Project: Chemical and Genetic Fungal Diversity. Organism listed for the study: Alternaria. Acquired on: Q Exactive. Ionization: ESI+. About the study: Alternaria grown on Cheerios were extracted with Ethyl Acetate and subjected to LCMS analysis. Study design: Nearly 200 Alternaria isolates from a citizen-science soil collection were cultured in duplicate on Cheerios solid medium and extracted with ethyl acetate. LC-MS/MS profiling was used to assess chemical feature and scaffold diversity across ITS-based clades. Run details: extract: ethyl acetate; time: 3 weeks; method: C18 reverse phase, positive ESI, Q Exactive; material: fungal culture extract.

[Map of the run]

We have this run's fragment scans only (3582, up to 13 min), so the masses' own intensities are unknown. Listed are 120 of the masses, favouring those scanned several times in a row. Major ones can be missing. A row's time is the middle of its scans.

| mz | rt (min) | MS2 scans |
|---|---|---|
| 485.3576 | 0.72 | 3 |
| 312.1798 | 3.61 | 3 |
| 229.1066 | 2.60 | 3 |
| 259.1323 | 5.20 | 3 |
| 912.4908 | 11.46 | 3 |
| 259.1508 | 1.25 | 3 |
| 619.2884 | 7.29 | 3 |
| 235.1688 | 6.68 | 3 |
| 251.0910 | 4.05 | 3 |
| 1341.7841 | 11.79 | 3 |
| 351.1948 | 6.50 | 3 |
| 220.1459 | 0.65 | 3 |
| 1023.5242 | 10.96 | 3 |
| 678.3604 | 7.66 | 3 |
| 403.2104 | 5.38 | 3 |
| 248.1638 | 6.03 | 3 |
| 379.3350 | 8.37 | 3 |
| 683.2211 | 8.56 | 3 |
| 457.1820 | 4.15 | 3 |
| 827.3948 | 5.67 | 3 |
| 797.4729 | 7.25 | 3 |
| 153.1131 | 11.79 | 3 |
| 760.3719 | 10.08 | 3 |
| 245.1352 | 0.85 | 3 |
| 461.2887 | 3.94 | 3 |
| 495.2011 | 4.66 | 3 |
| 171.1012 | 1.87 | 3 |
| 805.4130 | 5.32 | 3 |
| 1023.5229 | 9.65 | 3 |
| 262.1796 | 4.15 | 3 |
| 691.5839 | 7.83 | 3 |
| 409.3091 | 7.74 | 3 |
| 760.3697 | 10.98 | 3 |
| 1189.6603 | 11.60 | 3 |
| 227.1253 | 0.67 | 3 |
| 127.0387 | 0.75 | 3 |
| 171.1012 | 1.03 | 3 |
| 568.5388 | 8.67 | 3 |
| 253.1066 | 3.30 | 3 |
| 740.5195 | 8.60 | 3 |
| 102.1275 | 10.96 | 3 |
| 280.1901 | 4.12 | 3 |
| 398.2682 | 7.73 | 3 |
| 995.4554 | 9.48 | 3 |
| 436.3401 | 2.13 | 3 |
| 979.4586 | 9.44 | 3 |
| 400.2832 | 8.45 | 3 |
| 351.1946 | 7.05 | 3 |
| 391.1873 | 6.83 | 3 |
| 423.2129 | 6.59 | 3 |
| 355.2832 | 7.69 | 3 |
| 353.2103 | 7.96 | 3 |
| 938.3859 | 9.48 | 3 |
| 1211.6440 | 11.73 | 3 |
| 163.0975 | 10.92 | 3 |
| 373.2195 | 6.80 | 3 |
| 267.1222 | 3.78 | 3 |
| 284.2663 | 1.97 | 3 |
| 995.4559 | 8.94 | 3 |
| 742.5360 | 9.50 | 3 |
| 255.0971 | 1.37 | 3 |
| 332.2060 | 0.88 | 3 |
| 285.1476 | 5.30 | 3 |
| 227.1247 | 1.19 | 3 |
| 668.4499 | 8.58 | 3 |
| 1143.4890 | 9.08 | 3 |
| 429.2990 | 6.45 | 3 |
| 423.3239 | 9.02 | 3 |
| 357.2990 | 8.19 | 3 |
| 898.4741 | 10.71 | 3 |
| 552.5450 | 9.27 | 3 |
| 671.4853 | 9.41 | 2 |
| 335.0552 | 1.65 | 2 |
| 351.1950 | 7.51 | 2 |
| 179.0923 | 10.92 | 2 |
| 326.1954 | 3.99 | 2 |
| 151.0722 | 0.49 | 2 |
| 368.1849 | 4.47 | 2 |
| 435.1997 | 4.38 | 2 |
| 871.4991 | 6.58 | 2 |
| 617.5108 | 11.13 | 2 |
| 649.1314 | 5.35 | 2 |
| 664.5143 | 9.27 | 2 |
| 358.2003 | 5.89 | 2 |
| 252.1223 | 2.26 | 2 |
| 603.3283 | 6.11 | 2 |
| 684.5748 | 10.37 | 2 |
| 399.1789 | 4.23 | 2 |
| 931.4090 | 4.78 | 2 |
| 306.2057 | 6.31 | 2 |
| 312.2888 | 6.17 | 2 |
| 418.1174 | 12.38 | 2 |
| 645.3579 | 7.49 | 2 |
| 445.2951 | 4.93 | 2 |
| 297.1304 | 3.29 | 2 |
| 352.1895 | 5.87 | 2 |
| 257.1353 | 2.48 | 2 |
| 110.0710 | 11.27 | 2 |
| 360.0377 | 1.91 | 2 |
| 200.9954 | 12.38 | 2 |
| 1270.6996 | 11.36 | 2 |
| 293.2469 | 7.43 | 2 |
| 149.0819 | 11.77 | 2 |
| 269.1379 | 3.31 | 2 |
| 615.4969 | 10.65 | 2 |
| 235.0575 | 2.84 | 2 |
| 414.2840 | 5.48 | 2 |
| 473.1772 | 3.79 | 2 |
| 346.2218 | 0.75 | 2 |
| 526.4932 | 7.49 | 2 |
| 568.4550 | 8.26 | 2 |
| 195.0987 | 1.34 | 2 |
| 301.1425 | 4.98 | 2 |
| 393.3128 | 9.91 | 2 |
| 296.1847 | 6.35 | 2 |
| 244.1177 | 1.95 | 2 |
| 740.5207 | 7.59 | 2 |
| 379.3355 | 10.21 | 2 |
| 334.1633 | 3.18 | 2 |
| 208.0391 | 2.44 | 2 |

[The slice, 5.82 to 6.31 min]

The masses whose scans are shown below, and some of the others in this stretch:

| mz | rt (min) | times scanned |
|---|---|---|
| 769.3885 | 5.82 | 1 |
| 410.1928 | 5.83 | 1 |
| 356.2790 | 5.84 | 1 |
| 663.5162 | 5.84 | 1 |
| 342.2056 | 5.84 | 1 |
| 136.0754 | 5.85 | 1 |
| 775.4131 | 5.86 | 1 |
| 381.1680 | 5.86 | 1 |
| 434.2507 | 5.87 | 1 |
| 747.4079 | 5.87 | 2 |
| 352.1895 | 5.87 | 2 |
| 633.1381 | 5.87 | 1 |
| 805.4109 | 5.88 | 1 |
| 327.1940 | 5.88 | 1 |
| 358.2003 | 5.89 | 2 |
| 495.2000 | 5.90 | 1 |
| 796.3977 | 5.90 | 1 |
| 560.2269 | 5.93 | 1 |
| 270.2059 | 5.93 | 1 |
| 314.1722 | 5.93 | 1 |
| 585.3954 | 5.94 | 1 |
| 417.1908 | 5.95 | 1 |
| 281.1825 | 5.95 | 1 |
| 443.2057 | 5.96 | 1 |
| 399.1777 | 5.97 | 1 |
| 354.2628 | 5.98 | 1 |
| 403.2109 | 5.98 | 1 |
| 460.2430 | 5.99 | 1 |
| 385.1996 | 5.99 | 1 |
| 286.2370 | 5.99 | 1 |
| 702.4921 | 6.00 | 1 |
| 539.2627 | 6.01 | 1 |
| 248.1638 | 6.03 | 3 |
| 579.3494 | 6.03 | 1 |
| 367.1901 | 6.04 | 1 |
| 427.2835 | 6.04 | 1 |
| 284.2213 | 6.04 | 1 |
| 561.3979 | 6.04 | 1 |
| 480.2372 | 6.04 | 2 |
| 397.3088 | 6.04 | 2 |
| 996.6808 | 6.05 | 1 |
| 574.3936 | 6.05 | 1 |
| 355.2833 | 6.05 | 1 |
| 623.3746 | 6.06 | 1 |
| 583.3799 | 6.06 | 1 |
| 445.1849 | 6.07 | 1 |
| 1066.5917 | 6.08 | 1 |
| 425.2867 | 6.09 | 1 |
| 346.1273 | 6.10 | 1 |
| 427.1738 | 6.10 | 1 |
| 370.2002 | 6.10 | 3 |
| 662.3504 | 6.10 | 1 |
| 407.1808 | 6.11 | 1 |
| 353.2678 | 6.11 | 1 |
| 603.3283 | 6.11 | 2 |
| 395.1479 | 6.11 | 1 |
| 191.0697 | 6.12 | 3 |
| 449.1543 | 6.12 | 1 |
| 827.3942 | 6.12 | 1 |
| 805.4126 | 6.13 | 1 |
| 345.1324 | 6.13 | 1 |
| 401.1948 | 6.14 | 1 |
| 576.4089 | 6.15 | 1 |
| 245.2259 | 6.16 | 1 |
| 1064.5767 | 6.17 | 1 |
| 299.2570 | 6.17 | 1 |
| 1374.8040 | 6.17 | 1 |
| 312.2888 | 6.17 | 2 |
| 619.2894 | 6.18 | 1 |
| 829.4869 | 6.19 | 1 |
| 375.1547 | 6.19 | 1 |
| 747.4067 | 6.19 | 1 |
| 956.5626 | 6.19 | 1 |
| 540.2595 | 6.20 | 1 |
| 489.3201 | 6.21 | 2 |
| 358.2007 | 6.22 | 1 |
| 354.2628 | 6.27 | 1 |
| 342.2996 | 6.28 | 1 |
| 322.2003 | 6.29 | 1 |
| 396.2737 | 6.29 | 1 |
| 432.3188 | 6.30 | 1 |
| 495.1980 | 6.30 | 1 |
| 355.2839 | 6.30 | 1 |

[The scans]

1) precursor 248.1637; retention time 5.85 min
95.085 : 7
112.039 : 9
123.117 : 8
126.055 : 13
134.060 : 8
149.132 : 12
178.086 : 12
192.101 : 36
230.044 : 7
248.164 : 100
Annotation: The ion is C15H22NO2+.
Assigned peaks: m/z 95.085 C7H11+; m/z 112.039 C5H6NO2+; m/z 123.117 C9H15+; m/z 126.055 C6H8NO2+; m/z 134.060 C8H8NO+; m/z 149.132 C11H17+; m/z 178.086 C10H12NO2+; m/z 192.101 C11H14NO2+; m/z 248.164 C15H22NO2+ precursor

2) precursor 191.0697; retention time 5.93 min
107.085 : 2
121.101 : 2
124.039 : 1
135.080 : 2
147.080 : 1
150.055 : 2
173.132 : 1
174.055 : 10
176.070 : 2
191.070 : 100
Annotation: Probably not a sample metabolite as such: calcium adduct ion, CaC5H15N2O3+.

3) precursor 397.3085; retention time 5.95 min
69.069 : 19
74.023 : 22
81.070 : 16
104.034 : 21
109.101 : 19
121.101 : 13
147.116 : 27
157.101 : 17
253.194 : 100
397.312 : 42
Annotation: The ion is C27H41O2+.
Assigned peaks: m/z 69.069 C5H9+; m/z 81.070 C6H9+; m/z 109.101 C8H13+; m/z 121.101 C9H13+; m/z 147.116 C11H15+; m/z 157.101 C12H13+; m/z 253.194 C19H25+; m/z 397.312 C27H41O2+ precursor

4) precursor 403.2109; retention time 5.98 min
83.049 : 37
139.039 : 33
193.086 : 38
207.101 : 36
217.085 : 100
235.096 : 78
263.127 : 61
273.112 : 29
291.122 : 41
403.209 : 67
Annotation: The ion is C23H31O6+.
Assigned peaks: m/z 83.049 C5H7O+; m/z 139.039 C7H7O3+; m/z 193.086 C11H13O3+; m/z 207.101 C12H15O3+; m/z 217.085 C13H13O3+; m/z 235.096 C13H15O4+; m/z 263.127 C15H19O4+; m/z 273.112 C16H17O4+; m/z 291.122 C16H19O5+; m/z 403.209 C23H31O6+ precursor

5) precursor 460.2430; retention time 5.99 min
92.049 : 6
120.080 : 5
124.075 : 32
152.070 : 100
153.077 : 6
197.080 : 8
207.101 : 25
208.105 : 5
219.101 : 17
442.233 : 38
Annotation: Tentative composition C24H34N3O6+.
Assigned peaks: m/z 92.049 C6H6N+; m/z 120.080 C8H10N+; m/z 124.075 C7H10NO+; m/z 152.070 C8H10NO2+; m/z 197.080 C10H13O4+; m/z 207.101 C12H15O3+; m/z 219.101 C13H15O3+; m/z 442.233 C24H32N3O5+

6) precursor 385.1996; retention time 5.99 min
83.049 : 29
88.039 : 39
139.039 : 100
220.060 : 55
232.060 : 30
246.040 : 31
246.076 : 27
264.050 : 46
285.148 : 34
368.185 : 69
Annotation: Likely formula C23H28O5 ([M+H]+, ion C23H29O5+).
Assigned peaks: m/z 83.049 C5H7O+; m/z 139.039 C7H7O3+; m/z 285.148 C18H21O3+

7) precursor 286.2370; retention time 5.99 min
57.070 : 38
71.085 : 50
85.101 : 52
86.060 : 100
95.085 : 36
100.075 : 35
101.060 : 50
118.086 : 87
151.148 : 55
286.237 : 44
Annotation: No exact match. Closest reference: Val-C9:0, CCCCCCCCC(=O)NC(C(=O)O)C(C)C ([M+H]+ 258.2064), shifted by +28.0313 (+C2H4). Formula C16H31NO3, [M+H]+. The scaffold is a hypothesis.
Assigned peaks: m/z 57.070 C4H9+; m/z 71.085 C5H11+; m/z 85.101 C6H13+; m/z 86.060 C4H8NO+; m/z 95.085 C7H11+; m/z 100.075 C5H10NO+; m/z 101.060 C5H9O2+; m/z 118.086 C5H12NO2+; m/z 151.148 C11H19+; m/z 286.237 C16H32NO3+ precursor

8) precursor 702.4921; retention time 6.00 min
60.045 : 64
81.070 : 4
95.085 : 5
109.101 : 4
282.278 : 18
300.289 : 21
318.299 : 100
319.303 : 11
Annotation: Formula candidates: C41H68NO8+, score 0.81. The first would be C41H67NO8 as [M+H]+. If C41H68NO8+: peaks explained: 318.299 C18H40NO3+, 300.289 C18H38NO2+, 282.278 C18H36NO+, 109.101 C8H13+, 95.085 C7H11+, 81.070 C6H9+, 60.045 C2H6NO+. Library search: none.

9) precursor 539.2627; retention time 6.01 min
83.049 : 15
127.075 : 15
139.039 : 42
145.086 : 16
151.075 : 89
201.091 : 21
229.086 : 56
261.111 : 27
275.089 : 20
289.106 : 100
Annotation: Tentative composition C31H39O8+.
Assigned peaks: m/z 83.049 C5H7O+; m/z 127.075 C7H11O2+; m/z 139.039 C7H7O3+; m/z 145.086 C7H13O3+; m/z 151.075 C9H11O2+; m/z 201.091 C13H13O2+; m/z 229.086 C14H13O3+; m/z 261.111 C15H17O4+; m/z 289.106 C16H17O5+

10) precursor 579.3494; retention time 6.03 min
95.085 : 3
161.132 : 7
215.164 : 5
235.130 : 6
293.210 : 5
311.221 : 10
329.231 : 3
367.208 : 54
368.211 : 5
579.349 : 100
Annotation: Likely formula C30H52O9 ([M+Na]+, ion C30H52NaO9+).
Assigned peaks: m/z 95.085 C7H11+; m/z 161.132 C12H17+; m/z 215.164 C12H23O3+; m/z 235.130 C12H20NaO3+; m/z 293.210 C18H29O3+; m/z 311.221 C18H31O4+; m/z 329.231 C18H33O5+; m/z 367.208 C18H32NaO6+; m/z 579.349 C30H52NaO9+ precursor

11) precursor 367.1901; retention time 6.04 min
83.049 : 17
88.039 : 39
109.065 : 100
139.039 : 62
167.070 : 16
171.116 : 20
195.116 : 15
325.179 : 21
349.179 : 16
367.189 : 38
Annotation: Appears at about the same time as scan 6, and the two masses fit one molecule, C23H28O5, as [M+H]+ there and [M+H-H2O]+ here. So this ion is probably C23H27O4+.
Assigned peaks: m/z 83.049 C5H7O+; m/z 109.065 C7H9O+; m/z 139.039 C7H7O3+; m/z 167.070 C9H11O3+; m/z 171.116 C13H15+; m/z 195.116 C15H15+; m/z 325.179 C21H25O3+; m/z 349.179 C23H25O3+; m/z 367.189 C23H27O4+ precursor

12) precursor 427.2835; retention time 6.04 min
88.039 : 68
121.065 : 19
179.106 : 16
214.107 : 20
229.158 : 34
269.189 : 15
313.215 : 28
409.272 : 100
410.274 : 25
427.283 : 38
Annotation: The ion is C27H39O4+.
Assigned peaks: m/z 121.065 C8H9O+; m/z 179.106 C11H15O2+; m/z 229.158 C16H21O+; m/z 269.189 C19H25O+; m/z 313.215 C21H29O2+; m/z 409.272 C27H37O3+; m/z 427.283 C27H39O4+ precursor

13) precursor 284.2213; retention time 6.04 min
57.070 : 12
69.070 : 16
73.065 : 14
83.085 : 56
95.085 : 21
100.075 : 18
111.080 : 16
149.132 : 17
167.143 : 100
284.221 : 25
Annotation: The ion is C16H30NO3+.
Assigned peaks: m/z 57.070 C4H9+; m/z 69.070 C5H9+; m/z 73.065 C4H9O+; m/z 83.085 C6H11+; m/z 95.085 C7H11+; m/z 100.075 C5H10NO+; m/z 111.080 C7H11O+; m/z 149.132 C11H17+; m/z 167.143 C11H19O+; m/z 284.221 C16H30NO3+ precursor

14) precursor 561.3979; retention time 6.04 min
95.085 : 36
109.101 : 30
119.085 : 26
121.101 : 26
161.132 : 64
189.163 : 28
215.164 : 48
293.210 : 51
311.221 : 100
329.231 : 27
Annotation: Likely formula C30H56O9 ([M+H]+, ion C30H57O9+).
Assigned peaks: m/z 95.085 C7H11+; m/z 109.101 C8H13+; m/z 119.085 C9H11+; m/z 121.101 C9H13+; m/z 161.132 C12H17+; m/z 189.163 C14H21+; m/z 215.164 C12H23O3+; m/z 293.210 C18H29O3+; m/z 311.221 C18H31O4+; m/z 329.231 C18H33O5+

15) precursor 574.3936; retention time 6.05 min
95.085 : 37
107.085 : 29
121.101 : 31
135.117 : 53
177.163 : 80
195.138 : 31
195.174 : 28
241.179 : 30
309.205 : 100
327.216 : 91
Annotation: Appears at about the same time as scan 10, and the two masses fit one molecule, C30H52O9, as [M+Na]+ there and [M+NH4]+ here. The ion is then C30H56NO9+.
Assigned peaks: m/z 95.085 C7H11+; m/z 107.085 C8H11+; m/z 121.101 C9H13+; m/z 135.117 C10H15+; m/z 177.163 C13H21+; m/z 195.138 C12H19O2+; m/z 195.174 C13H23O+; m/z 241.179 C14H25O3+; m/z 309.205 C18H29O4+; m/z 327.216 C18H31O5+

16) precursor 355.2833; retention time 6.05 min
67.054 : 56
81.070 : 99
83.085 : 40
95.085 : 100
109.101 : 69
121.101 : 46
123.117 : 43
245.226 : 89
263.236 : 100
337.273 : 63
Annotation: Likely formula C21H38O4 ([M+H]+, ion C21H39O4+).
Assigned peaks: m/z 67.054 C5H7+; m/z 81.070 C6H9+; m/z 83.085 C6H11+; m/z 95.085 C7H11+; m/z 109.101 C8H13+; m/z 121.101 C9H13+; m/z 123.117 C9H15+; m/z 245.226 C18H29+; m/z 263.236 C18H31O+; m/z 337.273 C21H37O3+

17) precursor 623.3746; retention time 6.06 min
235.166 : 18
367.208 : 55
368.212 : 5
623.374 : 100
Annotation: Likely formula C32H56O10 ([M+Na]+, ion C32H56NaO10+).
Assigned peaks: m/z 235.166 C13H24NaO2+; m/z 367.208 C18H32NaO6+; m/z 623.374 C32H56NaO10+ precursor

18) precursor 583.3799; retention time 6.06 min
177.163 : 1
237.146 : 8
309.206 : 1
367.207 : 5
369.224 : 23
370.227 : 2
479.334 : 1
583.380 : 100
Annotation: Comes out with scan 14, and the two masses fit one molecule, C30H56O9, as [M+H]+ there and [M+Na]+ here. So this ion is probably C30H56NaO9+.
Assigned peaks: m/z 177.163 C13H21+; m/z 237.146 C12H22NaO3+; m/z 309.206 C18H29O4+; m/z 367.207 C18H32NaO6+; m/z 369.224 C18H34NaO6+; m/z 479.334 C26H48NaO6+; m/z 583.380 C30H56NaO9+ precursor

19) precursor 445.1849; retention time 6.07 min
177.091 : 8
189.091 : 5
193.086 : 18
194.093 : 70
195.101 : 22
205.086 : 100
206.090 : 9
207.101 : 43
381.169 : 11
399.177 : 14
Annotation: The ion is C24H29O8+.
Assigned peaks: m/z 177.091 C11H13O2+; m/z 189.091 C12H13O2+; m/z 193.086 C11H13O3+; m/z 194.093 C11H14O3+•; m/z 195.101 C11H15O3+; m/z 205.086 C12H13O3+; m/z 207.101 C12H15O3+; m/z 381.169 C23H25O5+

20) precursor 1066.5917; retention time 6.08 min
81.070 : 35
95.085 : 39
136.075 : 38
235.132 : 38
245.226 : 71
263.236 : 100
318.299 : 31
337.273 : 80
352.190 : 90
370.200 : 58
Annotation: Fragments with one fitting formula: 136.075 C8H10NO+, 95.085 C7H11+, 81.070 C6H9+. Possible markers: 136.075 (tyrosine immonium). No formula scored well. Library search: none.

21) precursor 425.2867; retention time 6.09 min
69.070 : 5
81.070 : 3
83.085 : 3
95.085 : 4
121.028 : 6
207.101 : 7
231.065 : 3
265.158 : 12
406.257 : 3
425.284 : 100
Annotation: Fragments with one fitting formula: 95.085 C7H11+, 83.085 C6H11+, 81.070 C6H9+, 69.070 C5H9+. No formula scored well. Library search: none.

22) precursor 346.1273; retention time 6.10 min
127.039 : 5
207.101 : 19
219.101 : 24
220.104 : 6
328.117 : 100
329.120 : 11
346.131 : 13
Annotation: Likely formula C18H19NO6 ([M+H]+, ion C18H20NO6+).
Assigned peaks: m/z 127.039 C6H7O3+; m/z 207.101 C12H15O3+; m/z 219.101 C13H15O3+; m/z 328.117 C18H18NO5+; m/z 346.131 C18H20NO6+ precursor

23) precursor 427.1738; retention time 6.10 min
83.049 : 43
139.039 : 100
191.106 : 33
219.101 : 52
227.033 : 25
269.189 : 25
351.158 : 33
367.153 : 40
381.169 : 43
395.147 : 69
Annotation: The ion is C24H27O7+.
Assigned peaks: m/z 83.049 C5H7O+; m/z 139.039 C7H7O3+; m/z 191.106 C12H15O2+; m/z 219.101 C13H15O3+; m/z 227.033 C13H7O4+; m/z 351.158 C22H23O4+; m/z 367.153 C22H23O5+; m/z 381.169 C23H25O5+; m/z 395.147 C23H23O6+

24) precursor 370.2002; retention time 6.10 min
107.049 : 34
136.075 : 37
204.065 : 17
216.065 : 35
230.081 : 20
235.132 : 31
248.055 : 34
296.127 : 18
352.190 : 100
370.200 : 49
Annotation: The ion is C22H28NO4+.
Assigned peaks: m/z 107.049 C7H7O+; m/z 136.075 C8H10NO+; m/z 204.065 C11H10NO3+; m/z 216.065 C12H10NO3+; m/z 230.081 C13H12NO3+; m/z 235.132 C14H19O3+; m/z 296.127 C18H18NO3+; m/z 352.190 C22H26NO3+; m/z 370.200 C22H28NO4+ precursor

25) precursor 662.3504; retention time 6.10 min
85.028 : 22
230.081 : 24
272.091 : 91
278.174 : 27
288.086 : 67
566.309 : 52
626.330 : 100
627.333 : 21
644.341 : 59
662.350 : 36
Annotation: Mass differences fit H2O to 644.341, 2 H2O to 626.330. Formula candidates: C35H52NO11+, score 0.79. If C35H52NO11+: assigned ions: 644.341 C35H50NO10+, 626.330 C35H48NO9+, 566.309 C33H44NO7+, 288.086 C15H14NO5+, 278.174 C16H24NO3+, 272.091 C15H14NO4+, 230.081 C13H12NO3+, 85.028 C4H5O2+. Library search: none.

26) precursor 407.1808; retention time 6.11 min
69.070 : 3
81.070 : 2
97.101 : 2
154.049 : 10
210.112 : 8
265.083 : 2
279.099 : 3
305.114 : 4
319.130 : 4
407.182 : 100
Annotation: Fragments with one fitting formula: 154.049 C7H8NO3+, 97.101 C7H13+, 81.070 C6H9+, 69.070 C5H9+. No formula scored well. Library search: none.

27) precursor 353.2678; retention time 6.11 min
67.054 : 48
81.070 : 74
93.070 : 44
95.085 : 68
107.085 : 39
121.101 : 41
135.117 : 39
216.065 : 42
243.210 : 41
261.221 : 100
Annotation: [M+H]+ of MG 18:3, C21H36O4.
Assigned peaks: m/z 67.054 C5H7+; m/z 81.070 C6H9+; m/z 93.070 C7H9+; m/z 95.085 C7H11+; m/z 107.085 C8H11+; m/z 121.101 C9H13+; m/z 135.117 C10H15+; m/z 243.210 C18H27+; m/z 261.221 C18H29O+

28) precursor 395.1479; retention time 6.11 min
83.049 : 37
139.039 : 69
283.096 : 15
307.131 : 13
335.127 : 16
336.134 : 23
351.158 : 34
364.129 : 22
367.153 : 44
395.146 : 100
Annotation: The ion is C23H23O6+.
Assigned peaks: m/z 83.049 C5H7O+; m/z 139.039 C7H7O3+; m/z 283.096 C17H15O4+; m/z 307.131 C20H19O3+; m/z 335.127 C21H19O4+; m/z 336.134 C21H20O4+•; m/z 351.158 C22H23O4+; m/z 364.129 C22H20O5+•; m/z 367.153 C22H23O5+; m/z 395.146 C23H23O6+ precursor

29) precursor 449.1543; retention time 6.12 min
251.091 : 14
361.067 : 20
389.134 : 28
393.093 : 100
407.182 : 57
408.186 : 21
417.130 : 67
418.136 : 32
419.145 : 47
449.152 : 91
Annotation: Mass differences fit CH2O to 419.145, CH4O to 417.130, C2H4O2 to 389.134. No formula scored well. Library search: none.

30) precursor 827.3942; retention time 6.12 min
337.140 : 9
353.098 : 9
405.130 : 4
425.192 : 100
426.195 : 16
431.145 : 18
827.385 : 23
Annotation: Tentative composition C46H60NaO12+.
Assigned peaks: m/z 337.140 C19H22NaO4+; m/z 353.098 C18H18NaO6+; m/z 405.130 C22H22NaO6+; m/z 425.192 C23H30NaO6+; m/z 431.145 C24H24NaO6+

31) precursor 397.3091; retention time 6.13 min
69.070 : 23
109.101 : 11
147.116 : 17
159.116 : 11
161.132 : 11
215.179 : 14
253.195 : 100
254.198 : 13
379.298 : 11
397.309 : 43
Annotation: The ion is C27H41O2+.
Assigned peaks: m/z 69.070 C5H9+; m/z 109.101 C8H13+; m/z 147.116 C11H15+; m/z 159.116 C12H15+; m/z 161.132 C12H17+; m/z 215.179 C16H23+; m/z 253.195 C19H25+; m/z 379.298 C27H39O+; m/z 397.309 C27H41O2+ precursor

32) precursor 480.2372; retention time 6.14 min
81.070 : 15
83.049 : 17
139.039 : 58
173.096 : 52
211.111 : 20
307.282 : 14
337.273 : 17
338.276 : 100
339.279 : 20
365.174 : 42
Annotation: Likely formula C28H33NO6 ([M+H]+, ion C28H34NO6+).
Assigned peaks: m/z 81.070 C6H9+; m/z 83.049 C5H7O+; m/z 139.039 C7H7O3+; m/z 173.096 C12H13O+; m/z 211.111 C15H15O+; m/z 365.174 C23H25O4+

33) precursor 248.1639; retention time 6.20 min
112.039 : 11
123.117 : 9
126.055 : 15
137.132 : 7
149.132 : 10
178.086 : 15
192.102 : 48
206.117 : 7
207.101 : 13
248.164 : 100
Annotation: Likely formula C15H21NO2 ([M+H]+, ion C15H22NO2+).
Assigned peaks: m/z 112.039 C5H6NO2+; m/z 123.117 C9H15+; m/z 126.055 C6H8NO2+; m/z 137.132 C10H17+; m/z 149.132 C11H17+; m/z 178.086 C10H12NO2+; m/z 192.102 C11H14NO2+; m/z 206.117 C12H16NO2+; m/z 248.164 C15H22NO2+ precursor

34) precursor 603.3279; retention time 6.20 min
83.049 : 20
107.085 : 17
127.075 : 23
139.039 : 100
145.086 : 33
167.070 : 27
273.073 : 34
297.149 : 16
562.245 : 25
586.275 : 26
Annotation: Fragments with one fitting formula: 167.070 C9H11O3+, 145.086 C7H13O3+, 139.039 C7H7O3+, 127.075 C7H11O2+, 107.085 C8H11+, 83.049 C5H7O+. No formula scored well. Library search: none.

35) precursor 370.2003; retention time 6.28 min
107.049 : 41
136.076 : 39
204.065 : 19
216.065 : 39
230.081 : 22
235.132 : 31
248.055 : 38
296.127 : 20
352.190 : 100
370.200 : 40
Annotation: The ion is C22H28NO4+.
Assigned peaks: m/z 107.049 C7H7O+; m/z 136.076 C8H10NO+; m/z 204.065 C11H10NO3+; m/z 216.065 C12H10NO3+; m/z 230.081 C13H12NO3+; m/z 235.132 C14H19O3+; m/z 296.127 C18H18NO3+; m/z 352.190 C22H26NO3+; m/z 370.200 C22H28NO4+ precursor

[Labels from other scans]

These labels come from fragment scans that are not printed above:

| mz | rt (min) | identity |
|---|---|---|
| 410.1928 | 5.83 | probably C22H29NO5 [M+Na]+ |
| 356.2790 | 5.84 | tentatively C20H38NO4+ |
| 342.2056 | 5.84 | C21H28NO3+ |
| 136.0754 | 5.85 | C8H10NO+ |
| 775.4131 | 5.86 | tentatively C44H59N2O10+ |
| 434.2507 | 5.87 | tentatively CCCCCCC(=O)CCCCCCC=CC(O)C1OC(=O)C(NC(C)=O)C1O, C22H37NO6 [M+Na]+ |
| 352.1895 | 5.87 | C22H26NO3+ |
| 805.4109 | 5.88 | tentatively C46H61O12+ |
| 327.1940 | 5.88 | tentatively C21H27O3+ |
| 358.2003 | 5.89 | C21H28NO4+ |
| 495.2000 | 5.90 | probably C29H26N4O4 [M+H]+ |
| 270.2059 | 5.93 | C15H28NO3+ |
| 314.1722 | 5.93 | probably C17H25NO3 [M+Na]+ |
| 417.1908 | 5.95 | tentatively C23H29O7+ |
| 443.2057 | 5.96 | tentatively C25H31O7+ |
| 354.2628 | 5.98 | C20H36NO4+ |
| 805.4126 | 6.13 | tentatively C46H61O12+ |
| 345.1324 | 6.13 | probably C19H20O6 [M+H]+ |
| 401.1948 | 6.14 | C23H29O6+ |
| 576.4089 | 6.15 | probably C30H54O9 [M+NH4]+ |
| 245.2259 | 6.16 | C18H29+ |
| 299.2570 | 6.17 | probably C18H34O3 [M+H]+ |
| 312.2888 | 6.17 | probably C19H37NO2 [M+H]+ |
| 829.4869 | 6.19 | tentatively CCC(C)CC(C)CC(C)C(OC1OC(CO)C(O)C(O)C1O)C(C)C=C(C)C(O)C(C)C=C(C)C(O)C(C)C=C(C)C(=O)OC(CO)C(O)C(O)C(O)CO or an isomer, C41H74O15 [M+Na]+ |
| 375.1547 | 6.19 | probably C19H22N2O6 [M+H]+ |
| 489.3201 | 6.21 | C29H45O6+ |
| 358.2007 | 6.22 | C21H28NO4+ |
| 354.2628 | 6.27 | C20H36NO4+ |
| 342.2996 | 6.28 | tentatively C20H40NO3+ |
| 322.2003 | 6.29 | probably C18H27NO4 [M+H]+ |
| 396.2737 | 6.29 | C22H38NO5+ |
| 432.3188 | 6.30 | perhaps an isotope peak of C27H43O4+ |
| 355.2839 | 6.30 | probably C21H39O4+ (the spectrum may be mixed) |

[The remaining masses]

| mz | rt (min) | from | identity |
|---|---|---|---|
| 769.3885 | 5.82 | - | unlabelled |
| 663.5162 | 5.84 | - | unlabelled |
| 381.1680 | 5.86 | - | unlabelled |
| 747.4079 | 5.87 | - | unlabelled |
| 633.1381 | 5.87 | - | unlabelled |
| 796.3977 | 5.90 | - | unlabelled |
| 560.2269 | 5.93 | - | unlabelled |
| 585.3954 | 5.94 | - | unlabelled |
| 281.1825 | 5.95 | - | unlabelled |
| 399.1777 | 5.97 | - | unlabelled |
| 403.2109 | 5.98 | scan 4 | C23H31O6+ |
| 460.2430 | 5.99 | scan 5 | tentatively C24H34N3O6+ |
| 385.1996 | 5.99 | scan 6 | probably C23H28O5 [M+H]+ |
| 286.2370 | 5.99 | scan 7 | probably C16H31NO3 [M+H]+ |
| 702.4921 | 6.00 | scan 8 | unlabelled |
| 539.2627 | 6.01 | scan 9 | tentatively C31H39O8+ |
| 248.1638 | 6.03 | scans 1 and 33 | probably C15H21NO2 [M+H]+ |
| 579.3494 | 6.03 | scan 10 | probably C30H52O9 [M+Na]+ |
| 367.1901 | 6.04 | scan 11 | C23H27O4+ |
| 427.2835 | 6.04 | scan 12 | C27H39O4+ |
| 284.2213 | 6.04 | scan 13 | C16H30NO3+ |
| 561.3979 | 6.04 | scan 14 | probably C30H56O9 [M+H]+ |
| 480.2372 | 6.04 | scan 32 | probably C28H33NO6 [M+H]+ |
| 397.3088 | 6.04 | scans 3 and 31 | C27H41O2+ |
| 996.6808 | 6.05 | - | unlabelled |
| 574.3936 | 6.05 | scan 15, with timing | probably [M+NH4]+ of the molecule that gives 579.3494 (C30H52O9) |
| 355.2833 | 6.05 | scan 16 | probably C21H38O4 [M+H]+ |
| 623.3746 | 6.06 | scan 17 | probably C32H56O10 [M+Na]+ |
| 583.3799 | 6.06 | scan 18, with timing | probably [M+Na]+ of the molecule that gives 561.3979 (C30H56O9) |
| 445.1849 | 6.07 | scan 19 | C24H29O8+ |
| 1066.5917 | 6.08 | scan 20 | unlabelled |
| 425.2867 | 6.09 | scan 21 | unlabelled |
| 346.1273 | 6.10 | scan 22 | probably C18H19NO6 [M+H]+ |
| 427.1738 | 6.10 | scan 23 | C24H27O7+ |
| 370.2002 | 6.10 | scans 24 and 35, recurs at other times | C22H28NO4+ (perhaps background, or a peak's tail) |
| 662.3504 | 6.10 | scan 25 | unlabelled |
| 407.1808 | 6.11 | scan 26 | unlabelled |
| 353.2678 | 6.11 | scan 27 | MG 18:3, C21H36O4 [M+H]+ |
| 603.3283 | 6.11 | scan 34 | unlabelled |
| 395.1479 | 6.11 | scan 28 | C23H23O6+ |
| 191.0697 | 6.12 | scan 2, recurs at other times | probably a calcium adduct ion (perhaps background, or a peak's tail) |
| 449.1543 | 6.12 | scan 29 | unlabelled |
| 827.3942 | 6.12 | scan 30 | tentatively C46H60NaO12+ |
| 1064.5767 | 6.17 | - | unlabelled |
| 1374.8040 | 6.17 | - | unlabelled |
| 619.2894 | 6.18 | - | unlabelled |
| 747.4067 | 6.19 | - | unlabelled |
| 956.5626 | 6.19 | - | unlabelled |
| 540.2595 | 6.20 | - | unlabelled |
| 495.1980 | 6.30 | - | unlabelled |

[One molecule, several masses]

- At 6.03 min, 2 masses probably come from one molecule, C30H52O9: 579.3494 [M+Na]+ and 574.3936 [M+NH4]+.
- At 6.04 min, 2 masses probably come from one molecule, C30H56O9: 561.3979 [M+H]+ and 583.3799 [M+Na]+.